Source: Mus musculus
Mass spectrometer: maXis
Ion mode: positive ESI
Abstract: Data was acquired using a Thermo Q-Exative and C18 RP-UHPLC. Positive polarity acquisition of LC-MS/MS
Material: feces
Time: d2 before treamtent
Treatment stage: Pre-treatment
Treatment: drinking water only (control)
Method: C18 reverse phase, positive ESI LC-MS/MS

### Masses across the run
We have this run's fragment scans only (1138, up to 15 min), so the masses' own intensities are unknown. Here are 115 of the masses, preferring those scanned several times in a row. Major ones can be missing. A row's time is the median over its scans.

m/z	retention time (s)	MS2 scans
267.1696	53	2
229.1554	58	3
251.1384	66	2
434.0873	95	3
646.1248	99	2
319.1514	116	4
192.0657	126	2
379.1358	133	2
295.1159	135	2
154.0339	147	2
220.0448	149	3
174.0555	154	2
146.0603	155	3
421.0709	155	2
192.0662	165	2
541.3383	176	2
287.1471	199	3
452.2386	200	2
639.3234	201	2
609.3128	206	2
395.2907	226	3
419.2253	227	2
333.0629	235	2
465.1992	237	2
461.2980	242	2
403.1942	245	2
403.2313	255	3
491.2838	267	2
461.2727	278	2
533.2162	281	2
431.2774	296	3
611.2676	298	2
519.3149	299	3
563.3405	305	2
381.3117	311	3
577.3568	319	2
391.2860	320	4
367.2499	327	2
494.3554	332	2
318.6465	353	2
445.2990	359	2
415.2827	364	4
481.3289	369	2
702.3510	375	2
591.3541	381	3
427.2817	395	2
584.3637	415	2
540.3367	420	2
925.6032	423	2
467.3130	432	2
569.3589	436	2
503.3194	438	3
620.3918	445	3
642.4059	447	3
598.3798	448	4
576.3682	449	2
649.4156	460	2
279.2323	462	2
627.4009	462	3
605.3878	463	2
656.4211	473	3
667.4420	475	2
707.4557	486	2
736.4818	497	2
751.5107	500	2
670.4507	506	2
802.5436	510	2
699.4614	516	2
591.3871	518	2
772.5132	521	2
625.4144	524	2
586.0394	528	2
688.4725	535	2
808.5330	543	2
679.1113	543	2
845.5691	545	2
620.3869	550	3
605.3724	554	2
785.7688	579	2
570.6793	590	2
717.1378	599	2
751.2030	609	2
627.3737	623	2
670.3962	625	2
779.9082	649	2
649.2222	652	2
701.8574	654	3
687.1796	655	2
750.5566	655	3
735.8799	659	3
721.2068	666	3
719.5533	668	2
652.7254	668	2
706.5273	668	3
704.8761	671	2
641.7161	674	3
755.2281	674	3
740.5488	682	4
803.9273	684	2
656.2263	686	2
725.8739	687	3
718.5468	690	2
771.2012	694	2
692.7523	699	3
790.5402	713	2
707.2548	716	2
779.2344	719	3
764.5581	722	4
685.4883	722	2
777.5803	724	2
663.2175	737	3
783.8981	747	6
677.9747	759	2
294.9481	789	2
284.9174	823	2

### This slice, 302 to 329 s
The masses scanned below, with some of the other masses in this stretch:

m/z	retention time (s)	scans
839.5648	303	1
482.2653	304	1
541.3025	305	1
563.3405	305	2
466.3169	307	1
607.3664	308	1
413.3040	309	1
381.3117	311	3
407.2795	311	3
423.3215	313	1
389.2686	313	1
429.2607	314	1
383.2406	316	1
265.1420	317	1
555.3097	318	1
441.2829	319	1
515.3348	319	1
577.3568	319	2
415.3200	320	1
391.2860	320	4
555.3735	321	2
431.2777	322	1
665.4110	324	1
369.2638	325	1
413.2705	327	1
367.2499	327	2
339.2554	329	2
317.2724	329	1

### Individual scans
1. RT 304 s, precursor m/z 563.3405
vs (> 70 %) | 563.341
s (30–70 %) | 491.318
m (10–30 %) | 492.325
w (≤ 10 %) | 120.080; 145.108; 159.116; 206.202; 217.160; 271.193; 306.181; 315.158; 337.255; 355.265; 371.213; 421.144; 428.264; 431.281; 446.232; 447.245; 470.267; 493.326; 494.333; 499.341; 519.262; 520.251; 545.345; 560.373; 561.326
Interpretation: Best ion formula, uncertain: C27H48N4NaO7+. This scan alone may not settle the call.
Fragment ions:
- 563.341 precursor
- 491.318 C24H44N4NaO5+ (loss of C3H4O2)
- 159.116 C12H15+
- 120.080 C8H10N+

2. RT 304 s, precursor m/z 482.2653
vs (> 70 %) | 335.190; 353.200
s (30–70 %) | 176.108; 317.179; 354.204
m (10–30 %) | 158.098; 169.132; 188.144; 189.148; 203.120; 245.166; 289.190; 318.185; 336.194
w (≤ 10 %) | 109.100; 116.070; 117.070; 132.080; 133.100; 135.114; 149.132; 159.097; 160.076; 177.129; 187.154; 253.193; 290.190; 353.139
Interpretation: Fragments with one fitting formula: 149.132 C11H17+, 117.070 C9H9+.

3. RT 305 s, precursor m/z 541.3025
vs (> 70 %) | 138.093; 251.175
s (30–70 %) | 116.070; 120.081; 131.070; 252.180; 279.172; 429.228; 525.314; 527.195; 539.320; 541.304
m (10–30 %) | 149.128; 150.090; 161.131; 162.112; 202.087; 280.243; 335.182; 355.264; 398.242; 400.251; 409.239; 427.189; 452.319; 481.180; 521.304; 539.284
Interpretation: Best ion formula, uncertain: C29H41N4O6+. This scan alone may not settle the call.
Fragment ions:
- 541.304 precursor
- 427.189 C26H25N3O3+•
- 409.239 C27H29N4+
- 400.251 C27H32N2O+•
- 398.242 C23H32N3O3+
- 355.264 C24H35O2+
- 335.182 C17H25N3O4+•
- 279.172 C18H21N3+•
- 251.175 C14H23N2O2+
- 202.087 C12H12NO2+
- 162.112 C7H16NO3+
- 150.090 C7H10N4+•
- 149.128 C6H17N2O2+
- 131.070 C6H11O3+
- 120.081 C8H10N+
- 116.070 C5H10NO2+

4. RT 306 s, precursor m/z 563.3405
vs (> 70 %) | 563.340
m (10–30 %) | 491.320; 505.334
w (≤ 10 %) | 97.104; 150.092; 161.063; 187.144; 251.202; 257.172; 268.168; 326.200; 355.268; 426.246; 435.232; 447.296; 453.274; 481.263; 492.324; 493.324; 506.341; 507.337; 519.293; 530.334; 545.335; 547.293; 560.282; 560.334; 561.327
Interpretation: Best ion formula, uncertain: C27H48N4NaO7+. This scan alone may not settle the call.
Fragment ions:
- 563.340 precursor
- 519.293 C25H42N3NaO7+•
- 506.341 C25H47N4NaO5+•
- 505.334 C25H46N4NaO5+ (loss of C2H2O2)
- 447.296 C24H39N4O4+
- 435.232 C20H34N3NaO6+•
- 355.268 C16H36N4NaO3+
- 268.168 C16H23NNaO+
- 257.172 C12H26NaO4+
- 187.144 C9H19N2O2+

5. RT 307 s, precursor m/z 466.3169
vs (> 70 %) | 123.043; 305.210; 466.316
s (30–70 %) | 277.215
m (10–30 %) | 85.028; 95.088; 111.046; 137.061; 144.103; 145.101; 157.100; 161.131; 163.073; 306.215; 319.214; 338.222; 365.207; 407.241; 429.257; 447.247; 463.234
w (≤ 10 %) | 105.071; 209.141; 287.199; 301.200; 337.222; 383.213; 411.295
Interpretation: Best ion formula, uncertain: C26H44NO6+.
Fragment ions:
- 407.241 C23H35O6+ (loss of C3H9N)
- 319.214 C19H29NO3+•
- 305.210 C19H29O3+
- 301.200 C16H29O5+
- 277.215 C18H29O2+
- 157.100 C12H13+
- 145.101 C11H13+
- 123.043 C7H7O2+
- 85.028 C4H5O2+

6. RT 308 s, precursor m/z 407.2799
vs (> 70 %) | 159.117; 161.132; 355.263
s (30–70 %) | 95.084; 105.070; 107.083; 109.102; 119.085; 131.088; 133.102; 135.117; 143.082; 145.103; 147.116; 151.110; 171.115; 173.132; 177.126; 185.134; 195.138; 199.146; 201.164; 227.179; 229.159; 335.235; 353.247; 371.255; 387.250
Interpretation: Ion formula C24H39O5+; adduct and structure open.

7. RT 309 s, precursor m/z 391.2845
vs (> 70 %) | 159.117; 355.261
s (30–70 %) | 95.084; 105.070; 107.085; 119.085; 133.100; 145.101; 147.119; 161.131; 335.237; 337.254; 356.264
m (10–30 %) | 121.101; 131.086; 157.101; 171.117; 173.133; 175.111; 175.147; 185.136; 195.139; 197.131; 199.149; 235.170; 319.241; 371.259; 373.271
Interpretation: C24H39O4+; most likely C24H38O4 as [M+H]+. No structure assigned.

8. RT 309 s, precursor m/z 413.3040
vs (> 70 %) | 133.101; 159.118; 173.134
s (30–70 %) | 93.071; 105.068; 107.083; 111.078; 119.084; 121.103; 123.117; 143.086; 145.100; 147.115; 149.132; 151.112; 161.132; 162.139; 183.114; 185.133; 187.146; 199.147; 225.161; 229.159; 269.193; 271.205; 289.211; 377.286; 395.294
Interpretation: Ion formula C27H41O3+; adduct and structure open.

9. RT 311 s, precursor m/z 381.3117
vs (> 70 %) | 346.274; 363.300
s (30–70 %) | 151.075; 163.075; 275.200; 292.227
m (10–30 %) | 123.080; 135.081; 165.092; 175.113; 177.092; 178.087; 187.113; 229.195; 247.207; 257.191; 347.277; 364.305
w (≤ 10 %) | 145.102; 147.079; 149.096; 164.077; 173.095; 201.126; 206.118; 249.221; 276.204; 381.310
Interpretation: Best ion formula, uncertain: C22H41N2O3+.
Fragment ions:
- 381.310 precursor
- 363.300 C22H39N2O2+ (loss of H2O)
- 346.274 C22H36NO2+ (loss of H2O + NH3)
- 292.227 C18H30NO2+ (loss of C4H11NO)
- 249.221 C17H29O+
- 206.118 C12H16NO2+
- 175.113 C12H15O+
- 173.095 C12H13O+
- 163.075 C10H11O2+
- 151.075 C9H11O2+
- 149.096 C10H13O+
- 147.079 C10H11O+
- 145.102 C11H13+
- 135.081 C9H11O+
- 123.080 C8H11O+

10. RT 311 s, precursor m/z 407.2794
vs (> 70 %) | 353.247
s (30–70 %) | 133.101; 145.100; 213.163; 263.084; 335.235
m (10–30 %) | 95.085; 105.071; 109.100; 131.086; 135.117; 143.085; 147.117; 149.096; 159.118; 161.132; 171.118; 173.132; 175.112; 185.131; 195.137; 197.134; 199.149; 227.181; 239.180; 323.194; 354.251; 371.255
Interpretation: Ion formula C24H39O5+; adduct and structure open.

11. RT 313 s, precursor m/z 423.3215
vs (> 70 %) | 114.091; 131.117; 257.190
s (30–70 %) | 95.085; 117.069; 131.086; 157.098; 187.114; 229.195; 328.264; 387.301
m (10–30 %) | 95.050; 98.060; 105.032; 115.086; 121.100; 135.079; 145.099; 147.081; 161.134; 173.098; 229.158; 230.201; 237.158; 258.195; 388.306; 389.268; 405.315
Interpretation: Best ion formula, uncertain: C24H43N2O4+.
Possible structures for C24H42N2O4 [M+H]+ (probability):
- CC(C)C(=O)C(CN)NC(=O)C(CC(=O)C1CCCC(C2CCCCC2)C1)C(C)O: 0.15
- not listed: 0.85
Fragment ions:
- 387.301 C24H39N2O2+ (loss of 2 H2O)
- 328.264 C22H34NO+
- 229.195 C17H25+
- 229.158 C16H21O+
- 157.098 C7H13N2O2+
- 147.081 C10H11O+
- 135.079 C9H11O+
- 131.117 C6H15N2O+
- 131.086 C10H11+
- 117.069 C9H9+
- 115.086 C5H11N2O+
- 114.091 C6H12NO+
- 98.060 C5H8NO+
- 95.085 C7H11+
- 95.050 C6H7O+

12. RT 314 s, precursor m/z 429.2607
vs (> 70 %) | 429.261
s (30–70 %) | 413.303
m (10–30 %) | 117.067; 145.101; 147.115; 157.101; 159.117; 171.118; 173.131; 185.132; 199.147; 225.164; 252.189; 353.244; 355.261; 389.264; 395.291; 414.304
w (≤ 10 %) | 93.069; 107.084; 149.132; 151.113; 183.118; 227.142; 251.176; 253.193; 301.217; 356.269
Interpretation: Best ion formula, uncertain: C24H38NaO5+.
Fragment ions:
- 429.261 precursor
- 356.269 C22H37NaO2+•
- 355.261 C22H36NaO2+ (loss of C2H2O3)
- 353.244 C22H34NaO2+ (loss of C2H4O3)
- 301.217 C20H29O2+
- 227.142 C16H19O+
- 225.164 C17H21+
- 199.147 C15H19+
- 185.132 C14H17+
- 159.117 C12H15+
- 157.101 C12H13+
- 149.132 C11H17+
- 145.101 C11H13+

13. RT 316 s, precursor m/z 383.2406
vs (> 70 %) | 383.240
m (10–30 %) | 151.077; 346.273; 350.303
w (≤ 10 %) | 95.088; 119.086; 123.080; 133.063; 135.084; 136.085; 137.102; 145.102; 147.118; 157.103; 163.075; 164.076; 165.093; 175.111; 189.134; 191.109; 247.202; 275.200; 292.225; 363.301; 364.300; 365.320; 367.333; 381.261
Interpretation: Fragments with one fitting formula: 123.080 C8H11O+.

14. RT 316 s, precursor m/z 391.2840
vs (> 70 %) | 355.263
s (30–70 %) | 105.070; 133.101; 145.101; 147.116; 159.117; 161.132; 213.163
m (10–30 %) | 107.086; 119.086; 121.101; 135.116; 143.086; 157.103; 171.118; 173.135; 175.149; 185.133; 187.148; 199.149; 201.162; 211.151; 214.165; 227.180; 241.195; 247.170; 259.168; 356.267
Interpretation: C24H40O5, seen as [M+H-H2O]+. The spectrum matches cholic acid, CC(CCC(=O)O)C1CCC2C3C(O)CC4CC(O)CCC4(C)C3CC(O)C12C (MSI level 2). The spectrum does not separate it from 3a,4b,7a-trihydroxy-5b-cholanoic acid (CC(CCC(=O)O)C1CCC2C3C(O)CC4C(O)C(O)CCC4(C)C3CCC12C).
Fragment ions:
- 355.263 C24H35O2+ (loss of 2 H2O)
- 259.168 C17H23O2+
- 247.170 C16H23O2+
- 241.195 C18H25+
- 227.180 C17H23+
- 213.163 C16H21+
- 187.148 C14H19+
- 185.133 C14H17+
- 175.149 C13H19+
- 161.132 C12H17+
- 159.117 C12H15+
- 147.116 C11H15+
- 145.101 C11H13+
- 135.116 C10H15+
- 133.101 C10H13+
- 121.101 C9H13+
- 119.086 C9H11+
- 107.086 C8H11+
- 105.070 C8H9+

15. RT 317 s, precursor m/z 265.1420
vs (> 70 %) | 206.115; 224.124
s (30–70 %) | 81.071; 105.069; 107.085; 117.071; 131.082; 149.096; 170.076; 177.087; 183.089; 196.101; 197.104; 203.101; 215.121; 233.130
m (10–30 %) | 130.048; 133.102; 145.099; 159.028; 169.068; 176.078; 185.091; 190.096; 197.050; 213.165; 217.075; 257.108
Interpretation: Best ion formula, uncertain: C15H21O4+. This scan alone may not settle the call. Some main peaks are unassigned, so the spectrum may be mixed.

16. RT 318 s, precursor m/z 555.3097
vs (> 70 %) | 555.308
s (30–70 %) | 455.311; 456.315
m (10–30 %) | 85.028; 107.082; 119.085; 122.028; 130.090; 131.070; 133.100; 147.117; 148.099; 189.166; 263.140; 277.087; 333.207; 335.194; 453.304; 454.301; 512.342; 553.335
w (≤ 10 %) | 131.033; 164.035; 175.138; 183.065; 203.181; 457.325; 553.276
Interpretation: Fragments with one fitting formula: 147.117 C11H15+, 133.100 C10H13+, 131.070 C6H11O3+, 119.085 C9H11+, 85.028 C4H5O2+.

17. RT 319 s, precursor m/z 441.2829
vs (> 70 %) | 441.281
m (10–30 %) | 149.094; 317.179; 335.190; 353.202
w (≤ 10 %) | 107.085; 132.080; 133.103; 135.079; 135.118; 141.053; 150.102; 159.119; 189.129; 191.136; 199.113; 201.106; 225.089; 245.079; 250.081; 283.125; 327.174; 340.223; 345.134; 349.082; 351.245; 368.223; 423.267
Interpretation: Fragments with one fitting formula: 150.102 C8H12N3+, 132.080 C9H10N+, 107.085 C8H11+.

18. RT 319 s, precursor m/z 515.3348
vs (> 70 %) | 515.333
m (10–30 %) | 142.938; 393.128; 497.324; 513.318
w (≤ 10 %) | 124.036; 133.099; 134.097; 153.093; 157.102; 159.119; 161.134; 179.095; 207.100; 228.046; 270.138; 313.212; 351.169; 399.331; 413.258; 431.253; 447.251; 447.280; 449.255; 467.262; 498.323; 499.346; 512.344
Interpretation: Best ion formula, uncertain: C29H48NaO6+.

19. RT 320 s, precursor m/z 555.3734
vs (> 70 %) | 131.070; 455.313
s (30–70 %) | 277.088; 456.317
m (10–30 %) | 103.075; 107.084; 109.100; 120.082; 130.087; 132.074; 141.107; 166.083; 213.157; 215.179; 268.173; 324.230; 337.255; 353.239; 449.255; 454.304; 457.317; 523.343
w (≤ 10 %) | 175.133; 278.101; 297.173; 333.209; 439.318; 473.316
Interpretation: Fragments with one fitting formula: 131.070 C6H11O3+, 103.075 C5H11O2+.

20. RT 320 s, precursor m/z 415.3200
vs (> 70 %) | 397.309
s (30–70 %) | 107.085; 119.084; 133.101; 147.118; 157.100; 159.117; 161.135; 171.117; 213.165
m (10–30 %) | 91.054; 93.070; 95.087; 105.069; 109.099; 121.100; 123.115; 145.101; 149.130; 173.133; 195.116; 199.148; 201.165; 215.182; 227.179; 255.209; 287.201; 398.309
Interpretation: Ion formula C27H43O3+; adduct and structure open.

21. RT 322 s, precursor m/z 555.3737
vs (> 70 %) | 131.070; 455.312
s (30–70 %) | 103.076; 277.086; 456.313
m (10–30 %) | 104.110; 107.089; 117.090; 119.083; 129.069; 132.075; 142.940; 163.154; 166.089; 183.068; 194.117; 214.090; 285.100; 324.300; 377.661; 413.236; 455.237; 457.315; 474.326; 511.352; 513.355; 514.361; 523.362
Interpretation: Fragments with one fitting formula: 131.070 C6H11O3+, 103.076 C5H11O2+.

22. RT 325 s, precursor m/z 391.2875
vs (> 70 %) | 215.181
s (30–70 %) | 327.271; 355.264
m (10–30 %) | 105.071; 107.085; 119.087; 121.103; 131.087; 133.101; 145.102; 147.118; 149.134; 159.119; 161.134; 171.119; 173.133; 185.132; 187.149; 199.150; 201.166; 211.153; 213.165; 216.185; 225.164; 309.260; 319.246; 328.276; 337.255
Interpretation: Precursor loses 3 H2O to 337.255, CH2O2 + H2O to 327.271. Fragments with one fitting formula: 173.133 C13H17+, 147.118 C11H15+, 133.101 C10H13+, 107.085 C8H11+.

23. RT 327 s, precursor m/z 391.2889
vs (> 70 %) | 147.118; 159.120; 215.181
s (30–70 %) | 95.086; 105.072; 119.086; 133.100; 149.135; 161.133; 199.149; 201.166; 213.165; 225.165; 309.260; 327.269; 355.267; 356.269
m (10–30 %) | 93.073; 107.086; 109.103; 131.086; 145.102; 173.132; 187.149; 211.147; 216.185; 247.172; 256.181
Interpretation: Precursor loses 2 H2O to 355.267. Fragments with one fitting formula: 173.132 C13H17+, 133.100 C10H13+, 119.086 C9H11+, 95.086 C7H11+.

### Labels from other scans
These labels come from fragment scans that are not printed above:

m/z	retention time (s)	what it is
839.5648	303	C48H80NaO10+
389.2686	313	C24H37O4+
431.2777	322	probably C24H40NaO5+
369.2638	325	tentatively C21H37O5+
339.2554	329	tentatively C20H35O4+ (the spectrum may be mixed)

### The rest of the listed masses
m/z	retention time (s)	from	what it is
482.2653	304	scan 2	unknown
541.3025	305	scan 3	tentatively C29H41N4O6+
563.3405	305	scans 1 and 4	tentatively C27H48N4NaO7+
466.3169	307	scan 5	tentatively C26H44NO6+
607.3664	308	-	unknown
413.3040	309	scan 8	probably C27H41O3+
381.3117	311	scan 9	tentatively C22H41N2O3+
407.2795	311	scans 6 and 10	probably C24H39O5+
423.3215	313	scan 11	tentatively C24H43N2O4+
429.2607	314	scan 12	tentatively C24H38NaO5+
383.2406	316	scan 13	unknown
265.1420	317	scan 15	tentatively C15H21O4+ (the spectrum may be mixed)
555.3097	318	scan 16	unknown
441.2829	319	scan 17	unknown
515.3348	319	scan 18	tentatively C29H48NaO6+
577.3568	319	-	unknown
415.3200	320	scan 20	probably C27H43O3+
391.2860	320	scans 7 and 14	putatively cholic acid or an isomer, C24H40O5 [M+H-H2O]+
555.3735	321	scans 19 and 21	unknown
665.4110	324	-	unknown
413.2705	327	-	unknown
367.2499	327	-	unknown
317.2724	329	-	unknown